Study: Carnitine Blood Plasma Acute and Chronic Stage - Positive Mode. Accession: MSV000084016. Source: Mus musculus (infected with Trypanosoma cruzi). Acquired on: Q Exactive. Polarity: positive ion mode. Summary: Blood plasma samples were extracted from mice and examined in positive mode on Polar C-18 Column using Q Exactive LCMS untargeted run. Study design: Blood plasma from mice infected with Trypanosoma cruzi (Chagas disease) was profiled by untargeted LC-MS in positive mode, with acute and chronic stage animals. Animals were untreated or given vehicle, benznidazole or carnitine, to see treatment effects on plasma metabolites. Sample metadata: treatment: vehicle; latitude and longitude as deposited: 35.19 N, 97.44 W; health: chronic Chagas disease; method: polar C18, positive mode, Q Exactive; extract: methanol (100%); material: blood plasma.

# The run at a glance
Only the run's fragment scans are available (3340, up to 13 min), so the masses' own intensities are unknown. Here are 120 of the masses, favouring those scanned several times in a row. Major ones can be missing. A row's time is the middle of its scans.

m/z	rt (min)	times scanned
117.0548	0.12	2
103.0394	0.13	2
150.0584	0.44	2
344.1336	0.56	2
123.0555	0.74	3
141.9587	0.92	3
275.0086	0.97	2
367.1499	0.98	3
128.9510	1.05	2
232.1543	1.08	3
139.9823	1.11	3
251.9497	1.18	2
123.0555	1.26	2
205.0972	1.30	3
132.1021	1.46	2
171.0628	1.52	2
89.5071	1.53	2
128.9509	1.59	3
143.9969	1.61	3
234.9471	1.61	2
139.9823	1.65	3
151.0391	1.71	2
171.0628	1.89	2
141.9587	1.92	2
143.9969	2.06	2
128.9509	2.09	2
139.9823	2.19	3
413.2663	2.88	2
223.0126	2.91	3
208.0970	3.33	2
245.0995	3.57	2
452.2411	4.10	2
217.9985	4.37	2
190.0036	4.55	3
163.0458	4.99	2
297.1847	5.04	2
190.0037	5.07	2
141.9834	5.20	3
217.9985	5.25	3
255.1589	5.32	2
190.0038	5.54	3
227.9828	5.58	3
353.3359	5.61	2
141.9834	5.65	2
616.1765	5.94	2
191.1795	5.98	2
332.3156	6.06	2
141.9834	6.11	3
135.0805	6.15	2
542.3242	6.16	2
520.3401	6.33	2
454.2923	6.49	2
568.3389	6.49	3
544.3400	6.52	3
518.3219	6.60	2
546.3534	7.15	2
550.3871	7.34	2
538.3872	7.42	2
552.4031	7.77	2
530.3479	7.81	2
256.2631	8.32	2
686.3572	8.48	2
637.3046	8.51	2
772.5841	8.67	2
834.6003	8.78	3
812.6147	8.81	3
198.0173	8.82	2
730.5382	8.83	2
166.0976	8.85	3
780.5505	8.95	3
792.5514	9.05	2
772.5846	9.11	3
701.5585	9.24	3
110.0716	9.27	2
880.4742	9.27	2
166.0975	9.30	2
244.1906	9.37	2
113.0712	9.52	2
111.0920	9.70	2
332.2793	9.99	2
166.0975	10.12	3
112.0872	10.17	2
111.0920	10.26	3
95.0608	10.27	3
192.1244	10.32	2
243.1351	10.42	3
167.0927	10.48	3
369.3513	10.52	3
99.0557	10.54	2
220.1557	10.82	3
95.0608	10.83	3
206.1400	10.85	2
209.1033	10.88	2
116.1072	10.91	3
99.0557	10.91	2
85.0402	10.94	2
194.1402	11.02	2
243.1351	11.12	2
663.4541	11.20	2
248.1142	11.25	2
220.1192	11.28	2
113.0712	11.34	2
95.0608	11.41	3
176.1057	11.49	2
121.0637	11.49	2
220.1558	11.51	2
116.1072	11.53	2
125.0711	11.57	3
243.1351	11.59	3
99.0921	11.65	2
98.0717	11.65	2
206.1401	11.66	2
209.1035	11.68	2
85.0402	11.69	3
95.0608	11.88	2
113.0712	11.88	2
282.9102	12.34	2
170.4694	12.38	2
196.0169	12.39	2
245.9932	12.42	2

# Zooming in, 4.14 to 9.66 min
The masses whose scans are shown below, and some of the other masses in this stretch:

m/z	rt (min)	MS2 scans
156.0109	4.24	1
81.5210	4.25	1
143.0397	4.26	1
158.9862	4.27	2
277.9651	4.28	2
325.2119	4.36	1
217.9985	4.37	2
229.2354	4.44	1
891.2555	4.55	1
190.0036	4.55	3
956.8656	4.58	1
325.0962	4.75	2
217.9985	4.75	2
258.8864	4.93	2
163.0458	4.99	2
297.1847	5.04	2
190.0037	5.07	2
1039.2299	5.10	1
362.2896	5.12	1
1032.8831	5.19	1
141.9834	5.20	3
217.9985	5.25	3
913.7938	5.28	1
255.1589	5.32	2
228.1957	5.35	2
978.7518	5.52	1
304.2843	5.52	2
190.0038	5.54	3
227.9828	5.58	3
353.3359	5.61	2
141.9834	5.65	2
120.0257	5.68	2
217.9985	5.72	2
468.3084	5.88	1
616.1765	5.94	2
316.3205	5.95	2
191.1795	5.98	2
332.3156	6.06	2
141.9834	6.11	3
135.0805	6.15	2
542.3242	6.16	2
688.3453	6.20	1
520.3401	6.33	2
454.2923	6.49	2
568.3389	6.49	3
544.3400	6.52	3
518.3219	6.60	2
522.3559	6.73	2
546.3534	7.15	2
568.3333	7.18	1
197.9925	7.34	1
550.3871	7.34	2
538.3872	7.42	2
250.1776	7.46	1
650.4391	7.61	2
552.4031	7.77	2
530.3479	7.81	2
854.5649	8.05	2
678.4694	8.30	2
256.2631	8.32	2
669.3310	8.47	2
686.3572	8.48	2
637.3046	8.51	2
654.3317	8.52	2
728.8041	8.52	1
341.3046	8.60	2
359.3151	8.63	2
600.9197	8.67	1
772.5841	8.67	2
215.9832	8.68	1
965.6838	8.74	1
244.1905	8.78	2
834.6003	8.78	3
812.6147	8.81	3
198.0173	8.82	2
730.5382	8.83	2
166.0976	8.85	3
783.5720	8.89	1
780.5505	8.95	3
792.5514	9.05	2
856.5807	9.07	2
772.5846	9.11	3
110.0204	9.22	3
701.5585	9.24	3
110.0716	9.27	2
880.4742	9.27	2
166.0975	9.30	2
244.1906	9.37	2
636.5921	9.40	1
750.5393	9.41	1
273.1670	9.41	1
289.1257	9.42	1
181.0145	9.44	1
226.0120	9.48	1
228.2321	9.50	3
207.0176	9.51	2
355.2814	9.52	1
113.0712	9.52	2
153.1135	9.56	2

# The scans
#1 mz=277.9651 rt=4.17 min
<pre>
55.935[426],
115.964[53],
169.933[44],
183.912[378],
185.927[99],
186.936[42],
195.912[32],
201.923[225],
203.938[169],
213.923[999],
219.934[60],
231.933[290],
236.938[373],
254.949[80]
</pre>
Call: Likely inorganic or metal-containing ion. (p = 0.80)

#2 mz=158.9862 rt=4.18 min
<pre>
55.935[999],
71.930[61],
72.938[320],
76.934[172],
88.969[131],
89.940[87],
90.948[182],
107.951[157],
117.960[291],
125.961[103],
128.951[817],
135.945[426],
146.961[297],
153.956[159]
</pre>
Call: Likely inorganic or metal-containing ion. (p = 0.80)

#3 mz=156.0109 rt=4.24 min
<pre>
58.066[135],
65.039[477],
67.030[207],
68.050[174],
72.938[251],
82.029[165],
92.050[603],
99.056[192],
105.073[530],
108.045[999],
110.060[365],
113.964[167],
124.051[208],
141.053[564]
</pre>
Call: Likely formula C6H5NO2S ([M+H]+, ion C6H6NO2S+).

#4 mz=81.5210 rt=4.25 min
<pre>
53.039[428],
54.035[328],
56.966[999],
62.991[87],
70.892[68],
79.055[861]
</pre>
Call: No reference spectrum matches. Formula: undetermined.

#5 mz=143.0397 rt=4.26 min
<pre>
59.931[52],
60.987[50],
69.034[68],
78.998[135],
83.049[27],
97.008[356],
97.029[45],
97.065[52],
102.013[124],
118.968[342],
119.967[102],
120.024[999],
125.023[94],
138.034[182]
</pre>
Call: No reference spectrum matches. Formula: undetermined. Low-mass fragments fit 97.065 C6H9O+, 69.034 C4H5O+.

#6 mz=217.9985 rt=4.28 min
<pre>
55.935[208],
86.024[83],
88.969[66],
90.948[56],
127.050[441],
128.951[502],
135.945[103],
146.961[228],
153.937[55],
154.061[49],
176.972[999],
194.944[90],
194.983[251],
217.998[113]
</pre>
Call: Likely inorganic or metal-containing ion. (p = 0.80)

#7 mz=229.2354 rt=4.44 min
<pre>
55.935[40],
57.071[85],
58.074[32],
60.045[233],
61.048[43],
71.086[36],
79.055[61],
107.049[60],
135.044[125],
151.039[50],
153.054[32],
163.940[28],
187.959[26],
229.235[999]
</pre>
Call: Composition C14H30NO+; not identified further. The selected precursor is its M+1 isotope peak.

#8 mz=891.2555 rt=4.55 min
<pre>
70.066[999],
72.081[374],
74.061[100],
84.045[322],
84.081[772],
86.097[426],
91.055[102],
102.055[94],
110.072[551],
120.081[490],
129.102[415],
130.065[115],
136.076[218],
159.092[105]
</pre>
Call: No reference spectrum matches. Formula: undetermined. Low-mass fragments fit 159.092 C10H11N2+, 136.076 C8H10NO+, 130.065 C9H8N+, 120.081 C8H10N+, 110.072 C5H8N3+, 102.055 C4H8NO2+, 91.055 C7H7+, 86.097 C5H12N+, 84.081 C5H10N+, 84.045 C4H6NO+, 74.061 C3H8NO+, 72.081 C4H10N+, 70.066 C4H8N+.

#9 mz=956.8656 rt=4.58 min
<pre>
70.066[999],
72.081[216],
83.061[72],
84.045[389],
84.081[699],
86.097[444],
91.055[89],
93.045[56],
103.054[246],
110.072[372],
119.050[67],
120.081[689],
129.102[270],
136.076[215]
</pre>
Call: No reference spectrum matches. Formula: undetermined. Low-mass fragments fit 129.102 C6H13N2O+, 120.081 C8H10N+, 110.072 C5H8N3+, 103.054 C8H7+, 93.045 C5H5N2+, 91.055 C7H7+, 86.097 C5H12N+, 84.081 C5H10N+, 84.045 C4H6NO+, 83.061 C4H7N2+, 72.081 C4H10N+, 70.066 C4H8N+.

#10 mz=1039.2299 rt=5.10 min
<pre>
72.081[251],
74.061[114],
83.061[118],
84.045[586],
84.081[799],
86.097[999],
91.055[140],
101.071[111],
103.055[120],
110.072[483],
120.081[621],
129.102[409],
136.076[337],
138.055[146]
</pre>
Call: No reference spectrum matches. Formula: undetermined. Low-mass fragments fit 138.055 C7H8NO2+, 120.081 C8H10N+, 110.072 C5H8N3+, 103.055 C8H7+, 101.071 C4H9N2O+, 91.055 C7H7+, 86.097 C5H12N+, 84.081 C5H10N+, 84.045 C4H6NO+, 83.061 C4H7N2+, 74.061 C3H8NO+, 72.081 C4H10N+.

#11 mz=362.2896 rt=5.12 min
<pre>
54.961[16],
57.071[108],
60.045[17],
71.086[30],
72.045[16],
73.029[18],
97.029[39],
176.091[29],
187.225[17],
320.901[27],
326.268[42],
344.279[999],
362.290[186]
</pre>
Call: Composition C19H40NO5+; not identified further.

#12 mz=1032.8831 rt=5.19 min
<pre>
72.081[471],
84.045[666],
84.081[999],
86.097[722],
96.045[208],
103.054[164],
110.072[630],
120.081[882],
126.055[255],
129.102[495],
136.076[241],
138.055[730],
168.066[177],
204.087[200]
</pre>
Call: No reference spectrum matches. Formula: undetermined. Low-mass fragments fit 120.081 C8H10N+, 110.072 C5H8N3+, 103.054 C8H7+, 96.045 C5H6NO+, 86.097 C5H12N+, 84.081 C5H10N+, 84.045 C4H6NO+, 72.081 C4H10N+.

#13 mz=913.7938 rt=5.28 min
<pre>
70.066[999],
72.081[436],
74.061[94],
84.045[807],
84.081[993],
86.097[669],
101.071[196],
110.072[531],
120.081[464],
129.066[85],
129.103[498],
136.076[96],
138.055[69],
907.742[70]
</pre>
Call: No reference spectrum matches. Formula: undetermined. Low-mass fragments fit 136.076 C8H10NO+, 129.103 C6H13N2O+, 129.066 C5H9N2O2+, 120.081 C8H10N+, 110.072 C5H8N3+, 101.071 C4H9N2O+, 86.097 C5H12N+, 84.081 C5H10N+, 84.045 C4H6NO+, 74.061 C3H8NO+, 72.081 C4H10N+, 70.066 C4H8N+.

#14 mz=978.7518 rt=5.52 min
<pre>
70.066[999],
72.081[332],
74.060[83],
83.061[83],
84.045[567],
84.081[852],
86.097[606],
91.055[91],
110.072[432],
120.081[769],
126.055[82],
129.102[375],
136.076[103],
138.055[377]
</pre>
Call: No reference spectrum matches. Formula: undetermined. Low-mass fragments fit 126.055 C6H8NO2+, 120.081 C8H10N+, 110.072 C5H8N3+, 91.055 C7H7+, 86.097 C5H12N+, 84.081 C5H10N+, 84.045 C4H6NO+, 83.061 C4H7N2+, 74.060 C3H8NO+, 72.081 C4H10N+, 70.066 C4H8N+.

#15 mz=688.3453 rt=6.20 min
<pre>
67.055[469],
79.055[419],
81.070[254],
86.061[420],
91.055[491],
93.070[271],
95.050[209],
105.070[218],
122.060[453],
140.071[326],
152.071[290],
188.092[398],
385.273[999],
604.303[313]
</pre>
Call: Ion formula probably C33H55NO12P+. (p = 0.69).
Peak assignments:
- 67.055 C5H7+
- 79.055 C6H7+
- 81.070 C6H9+
- 86.061 C4H8NO+
- 91.055 C7H7+
- 93.070 C7H9+
- 95.050 C6H7O+
- 105.070 C8H9+
- 122.060 C7H8NO+
- 140.071 C7H10NO2+
- 152.071 C8H10NO2+
- 188.092 C8H14NO4+
- 604.303 C32H47NO8P+
Candidates for C33H54NO12P [M+H]+, with the chance of each:
- CCC=CCC=CCC=CCC=CCC=CCC=CCCC(=O)OCC(O)COP(=O)(O)OCCNCC1(O)OCC(O)C(O)C1O: 0.39
- CCC=CCC=CCC=CCC=CCC=CCC=CCCC(=O)OC(CO)COP(=O)(O)OCCNCC1(O)OCC(O)C(O)C1O: 0.16
- none of these: 0.45

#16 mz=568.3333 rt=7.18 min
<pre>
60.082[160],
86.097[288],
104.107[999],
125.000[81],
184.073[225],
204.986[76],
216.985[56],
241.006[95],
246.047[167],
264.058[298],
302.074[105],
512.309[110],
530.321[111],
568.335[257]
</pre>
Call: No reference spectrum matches. Formula: undetermined. Low-mass fragments fit 104.107 C5H14NO+, 86.097 C5H12N+, 60.082 C3H10N+.

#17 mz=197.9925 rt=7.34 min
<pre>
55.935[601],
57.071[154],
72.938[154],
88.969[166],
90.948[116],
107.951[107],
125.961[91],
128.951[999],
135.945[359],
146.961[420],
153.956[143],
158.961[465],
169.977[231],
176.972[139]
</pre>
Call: Likely inorganic or metal-containing ion. (p = 0.80)

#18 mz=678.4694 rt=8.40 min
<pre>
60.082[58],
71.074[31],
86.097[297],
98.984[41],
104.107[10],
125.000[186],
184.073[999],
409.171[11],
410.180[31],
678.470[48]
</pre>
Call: Likely formula C35H68NO9P ([M+H]+, ion C35H69NO9P+). (p = 0.82). Likely class: Glycerophospholipids.
Peak assignments:
- 60.082 C3H10N+
- 86.097 C5H12N+
- 98.984 H4O4P+
- 125.000 C2H6O4P+
- 184.073 C5H15NO4P+
- 678.470 C35H69NO9P+ (precursor)

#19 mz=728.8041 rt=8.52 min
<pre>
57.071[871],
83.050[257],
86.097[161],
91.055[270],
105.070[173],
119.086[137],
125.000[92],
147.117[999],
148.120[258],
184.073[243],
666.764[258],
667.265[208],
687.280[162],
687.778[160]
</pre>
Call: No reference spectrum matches. Formula: undetermined. Low-mass fragments fit 147.117 C11H15+, 119.086 C9H11+, 105.070 C8H9+, 91.055 C7H7+, 86.097 C5H12N+, 83.050 C5H7O+, 57.071 C4H9+.

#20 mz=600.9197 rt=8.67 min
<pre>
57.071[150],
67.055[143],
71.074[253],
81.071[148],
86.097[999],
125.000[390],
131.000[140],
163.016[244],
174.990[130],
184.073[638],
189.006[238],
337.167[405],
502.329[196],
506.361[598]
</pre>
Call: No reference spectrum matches. Formula: undetermined. Low-mass fragments fit 86.097 C5H12N+, 81.071 C6H9+, 67.055 C5H7+, 57.071 C4H9+.

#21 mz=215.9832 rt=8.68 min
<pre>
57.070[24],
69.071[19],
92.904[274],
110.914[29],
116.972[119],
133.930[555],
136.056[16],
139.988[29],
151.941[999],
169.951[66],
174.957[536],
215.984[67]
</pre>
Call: Likely inorganic or metal-containing ion. (p = 0.80)

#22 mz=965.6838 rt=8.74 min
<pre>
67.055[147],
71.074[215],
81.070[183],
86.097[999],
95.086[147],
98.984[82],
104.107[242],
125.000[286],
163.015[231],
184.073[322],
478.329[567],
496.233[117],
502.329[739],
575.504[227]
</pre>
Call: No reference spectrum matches. Formula: undetermined. Low-mass fragments fit 104.107 C5H14NO+, 95.086 C7H11+, 86.097 C5H12N+, 81.070 C6H9+, 67.055 C5H7+.

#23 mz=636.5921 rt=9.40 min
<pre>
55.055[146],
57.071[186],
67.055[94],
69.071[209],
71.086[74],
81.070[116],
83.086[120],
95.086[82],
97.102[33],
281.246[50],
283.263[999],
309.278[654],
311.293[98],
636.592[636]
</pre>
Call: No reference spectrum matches. Candidate ion formulas, none certain: C40H78NO4+, score 0.89. Assuming C40H78NO4+: assigned ions: 309.278 C20H37O2+, 283.263 C18H35O2+, 95.086 C7H11+, 83.086 C6H11+, 81.070 C6H9+, 71.086 C5H11+, 69.071 C5H9+, 67.055 C5H7+, 57.071 C4H9+, 55.055 C4H7+.

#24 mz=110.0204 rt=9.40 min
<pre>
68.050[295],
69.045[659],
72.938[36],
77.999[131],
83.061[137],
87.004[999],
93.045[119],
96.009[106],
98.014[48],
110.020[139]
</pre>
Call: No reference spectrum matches. Formula: undetermined.

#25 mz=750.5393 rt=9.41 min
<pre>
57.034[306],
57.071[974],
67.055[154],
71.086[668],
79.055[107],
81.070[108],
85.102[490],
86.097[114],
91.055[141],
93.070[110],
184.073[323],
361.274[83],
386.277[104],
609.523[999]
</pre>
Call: Composition C43H77NO7P+; not identified further. (p = 0.96). Likely class: Glycerophospholipids.
Peak assignments:
- 57.034 C3H5O+
- 57.071 C4H9+
- 67.055 C5H7+
- 71.086 C5H11+
- 79.055 C6H7+
- 81.070 C6H9+
- 85.102 C6H13+
- 86.097 C5H12N+
- 91.055 C7H7+
- 93.070 C7H9+
- 184.073 C5H15NO4P+
- 361.274 C23H37O3+

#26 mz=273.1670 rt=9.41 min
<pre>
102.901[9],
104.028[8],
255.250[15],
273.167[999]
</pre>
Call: Composition C12H26NaO5+; not identified further. Another ion of the same compound would help confirm this.

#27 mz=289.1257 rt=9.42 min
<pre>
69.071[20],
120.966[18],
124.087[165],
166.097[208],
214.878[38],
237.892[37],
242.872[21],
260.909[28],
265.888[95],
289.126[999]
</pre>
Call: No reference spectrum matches. Formula: undetermined. Low-mass fragments fit 166.097 C8H12N3O+, 124.087 C6H10N3+, 69.071 C5H9+.

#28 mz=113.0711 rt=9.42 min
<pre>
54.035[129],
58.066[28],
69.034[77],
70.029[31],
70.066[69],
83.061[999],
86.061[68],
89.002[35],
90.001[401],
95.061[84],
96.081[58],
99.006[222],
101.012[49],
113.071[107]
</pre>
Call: Ion formula probably C5H9N2O+. (p = 0.66).
Peak assignments:
- 54.035 C3H4N+ loss of C2H5NO
- 69.034 C4H5O+ loss of CH4N2
- 70.066 C4H8N+ loss of HNCO
- 83.061 C4H7N2+ loss of CH2O
- 86.061 C4H8NO+ loss of HCN
- 95.061 C5H7N2+ loss of H2O
- 113.071 C5H9N2O+ (precursor)

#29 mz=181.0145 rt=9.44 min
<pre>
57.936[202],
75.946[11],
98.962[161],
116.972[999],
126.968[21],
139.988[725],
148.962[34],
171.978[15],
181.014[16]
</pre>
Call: Likely inorganic or metal-containing ion. (p = 0.80)

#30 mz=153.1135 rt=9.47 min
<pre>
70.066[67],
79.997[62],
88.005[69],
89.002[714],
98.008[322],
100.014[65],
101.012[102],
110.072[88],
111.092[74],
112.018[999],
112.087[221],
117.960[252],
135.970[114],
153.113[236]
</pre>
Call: Ion formula probably C7H13N4+. Some main peaks are unassigned, so the spectrum may be mixed.

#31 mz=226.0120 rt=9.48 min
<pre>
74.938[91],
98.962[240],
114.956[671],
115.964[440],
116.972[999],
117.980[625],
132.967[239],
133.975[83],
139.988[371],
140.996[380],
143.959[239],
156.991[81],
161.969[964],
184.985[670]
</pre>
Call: Likely inorganic or metal-containing ion. (p = 0.80)

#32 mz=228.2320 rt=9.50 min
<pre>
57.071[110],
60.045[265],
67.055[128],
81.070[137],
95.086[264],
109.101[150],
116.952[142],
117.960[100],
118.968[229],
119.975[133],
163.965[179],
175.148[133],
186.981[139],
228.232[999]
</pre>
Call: Likely formula C14H29NO ([M+H]+, ion C14H30NO+).

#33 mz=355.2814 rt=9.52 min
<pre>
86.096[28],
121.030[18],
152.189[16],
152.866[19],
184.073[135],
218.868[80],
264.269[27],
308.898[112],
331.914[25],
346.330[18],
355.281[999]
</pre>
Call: Likely siloxane background ion. A better scan would help confirm this. (p = 0.93)

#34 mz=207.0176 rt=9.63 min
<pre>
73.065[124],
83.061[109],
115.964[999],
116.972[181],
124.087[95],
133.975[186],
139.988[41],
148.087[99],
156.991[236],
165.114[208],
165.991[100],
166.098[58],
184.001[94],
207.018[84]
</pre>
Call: Likely inorganic or metal-containing ion. A better scan would help confirm this. (p = 0.78)

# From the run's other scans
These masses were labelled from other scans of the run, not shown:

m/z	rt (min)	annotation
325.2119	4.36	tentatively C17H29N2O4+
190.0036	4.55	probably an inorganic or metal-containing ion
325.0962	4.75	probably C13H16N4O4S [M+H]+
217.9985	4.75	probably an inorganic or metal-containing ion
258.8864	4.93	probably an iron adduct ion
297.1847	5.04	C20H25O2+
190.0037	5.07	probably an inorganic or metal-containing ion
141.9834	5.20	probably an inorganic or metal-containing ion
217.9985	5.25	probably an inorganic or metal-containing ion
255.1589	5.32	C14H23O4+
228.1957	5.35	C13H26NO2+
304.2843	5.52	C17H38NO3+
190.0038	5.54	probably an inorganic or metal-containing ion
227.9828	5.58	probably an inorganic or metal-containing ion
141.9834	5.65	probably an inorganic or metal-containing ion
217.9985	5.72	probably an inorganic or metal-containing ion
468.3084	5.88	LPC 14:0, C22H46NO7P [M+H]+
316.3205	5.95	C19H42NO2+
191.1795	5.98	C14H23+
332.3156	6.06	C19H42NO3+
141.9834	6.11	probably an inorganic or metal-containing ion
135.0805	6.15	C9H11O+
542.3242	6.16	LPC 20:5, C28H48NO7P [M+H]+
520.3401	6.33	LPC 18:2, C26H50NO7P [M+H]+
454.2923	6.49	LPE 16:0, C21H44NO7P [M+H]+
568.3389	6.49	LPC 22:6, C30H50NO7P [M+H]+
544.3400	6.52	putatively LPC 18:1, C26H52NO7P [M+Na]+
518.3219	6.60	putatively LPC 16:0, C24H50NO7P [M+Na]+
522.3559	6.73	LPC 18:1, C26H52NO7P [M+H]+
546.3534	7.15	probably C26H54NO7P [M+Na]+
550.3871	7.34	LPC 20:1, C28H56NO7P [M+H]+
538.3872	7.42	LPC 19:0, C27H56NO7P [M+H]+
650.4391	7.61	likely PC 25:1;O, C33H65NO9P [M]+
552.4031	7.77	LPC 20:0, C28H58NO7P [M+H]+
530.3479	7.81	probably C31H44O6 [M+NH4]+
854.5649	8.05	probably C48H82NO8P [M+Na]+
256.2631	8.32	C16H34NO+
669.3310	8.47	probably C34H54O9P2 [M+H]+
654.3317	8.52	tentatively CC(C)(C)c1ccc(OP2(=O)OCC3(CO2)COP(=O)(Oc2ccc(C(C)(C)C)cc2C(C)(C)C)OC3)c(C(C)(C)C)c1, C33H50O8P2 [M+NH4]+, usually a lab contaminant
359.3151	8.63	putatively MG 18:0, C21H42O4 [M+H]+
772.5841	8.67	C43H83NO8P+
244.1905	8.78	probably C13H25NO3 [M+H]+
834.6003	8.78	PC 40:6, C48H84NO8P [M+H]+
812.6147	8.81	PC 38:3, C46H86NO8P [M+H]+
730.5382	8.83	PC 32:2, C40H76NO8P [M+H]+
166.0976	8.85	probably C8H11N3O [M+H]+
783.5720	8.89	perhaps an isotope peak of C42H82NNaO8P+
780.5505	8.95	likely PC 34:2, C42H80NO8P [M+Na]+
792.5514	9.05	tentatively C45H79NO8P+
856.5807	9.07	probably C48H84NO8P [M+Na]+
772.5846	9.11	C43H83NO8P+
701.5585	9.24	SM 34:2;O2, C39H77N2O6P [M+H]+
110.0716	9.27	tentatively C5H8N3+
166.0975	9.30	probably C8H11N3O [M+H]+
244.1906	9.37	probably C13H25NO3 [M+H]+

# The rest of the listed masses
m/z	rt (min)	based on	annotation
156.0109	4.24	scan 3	probably C6H5NO2S [M+H]+
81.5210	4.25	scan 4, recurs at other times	no label (perhaps background, or a peak's tail)
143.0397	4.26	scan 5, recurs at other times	no label (perhaps background, or a peak's tail)
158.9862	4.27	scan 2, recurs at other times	probably an inorganic or metal-containing ion (perhaps background, or a peak's tail)
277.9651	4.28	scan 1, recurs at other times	probably an inorganic or metal-containing ion (perhaps background, or a peak's tail)
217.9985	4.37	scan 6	probably an inorganic or metal-containing ion
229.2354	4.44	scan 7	perhaps an isotope peak of C14H30NO+
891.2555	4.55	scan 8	no label
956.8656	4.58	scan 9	no label
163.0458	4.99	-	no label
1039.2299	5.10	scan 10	no label
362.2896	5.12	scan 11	probably C19H40NO5+
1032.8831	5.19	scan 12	no label
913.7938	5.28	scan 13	no label
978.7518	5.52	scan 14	no label
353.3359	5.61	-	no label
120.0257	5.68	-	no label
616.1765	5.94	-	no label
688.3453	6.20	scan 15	tentatively C33H55NO12P+
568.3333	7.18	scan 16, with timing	probably [M+2Na-H]+ of the molecule that gives 546.3534 (C26H54NO7P)
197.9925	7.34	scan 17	probably an inorganic or metal-containing ion
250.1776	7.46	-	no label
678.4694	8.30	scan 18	probably C35H68NO9P [M+H]+
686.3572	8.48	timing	probably [M+NH4]+ of the molecule that gives 669.3310 (C34H54O9P2)
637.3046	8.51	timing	probably [M+H]+ of the molecule that gives 654.3317 (C33H50O8P2), usually a lab contaminant
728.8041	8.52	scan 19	no label
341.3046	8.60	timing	probably [M+H-H2O]+ of the molecule that gives 359.3151 (putatively MG 18:0)
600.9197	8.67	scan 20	no label
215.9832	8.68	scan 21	probably an inorganic or metal-containing ion
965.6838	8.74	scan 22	no label
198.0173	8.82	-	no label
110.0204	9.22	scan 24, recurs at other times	no label (perhaps background, or a peak's tail)
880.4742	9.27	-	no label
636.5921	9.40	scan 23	no label
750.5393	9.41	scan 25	C43H77NO7P+
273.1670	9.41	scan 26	probably C12H26NaO5+
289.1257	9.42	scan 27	no label
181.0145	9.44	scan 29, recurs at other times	probably an inorganic or metal-containing ion (perhaps background, or a peak's tail)
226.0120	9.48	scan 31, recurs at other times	probably an inorganic or metal-containing ion (perhaps background, or a peak's tail)
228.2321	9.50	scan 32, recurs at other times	probably C14H29NO [M+H]+ (perhaps background, or a peak's tail)
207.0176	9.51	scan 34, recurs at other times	probably an inorganic or metal-containing ion (perhaps background, or a peak's tail)
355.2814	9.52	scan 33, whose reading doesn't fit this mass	no label
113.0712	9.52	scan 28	tentatively C5H9N2O+
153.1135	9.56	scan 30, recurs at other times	tentatively C7H13N4+ (the spectrum may be mixed) (perhaps background, or a peak's tail)

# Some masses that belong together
- At 7.15 min, 2 masses probably come from one molecule, C26H54NO7P: 546.3534 [M+Na]+ and 568.3333 [M+2Na-H]+.
- At 8.47 min, 2 masses probably come from one molecule, C34H54O9P2: 669.3310 [M+H]+ and 686.3572 [M+NH4]+.
- At 8.52 min, 2 masses probably come from one molecule, tentatively CC(C)(C)c1ccc(OP2(=O)OCC3(CO2)COP(=O)(Oc2ccc(C(C)(C)C)cc2C(C)(C)C)OC3)c(C(C)(C)C)c1 (C33H50O8P2), usually a lab contaminant: 654.3317 [M+NH4]+ and 637.3046 [M+H]+.
- At 8.63 min, 2 masses probably come from one molecule, putatively MG 18:0 (C21H42O4): 359.3151 [M+H]+ and 341.3046 [M+H-H2O]+.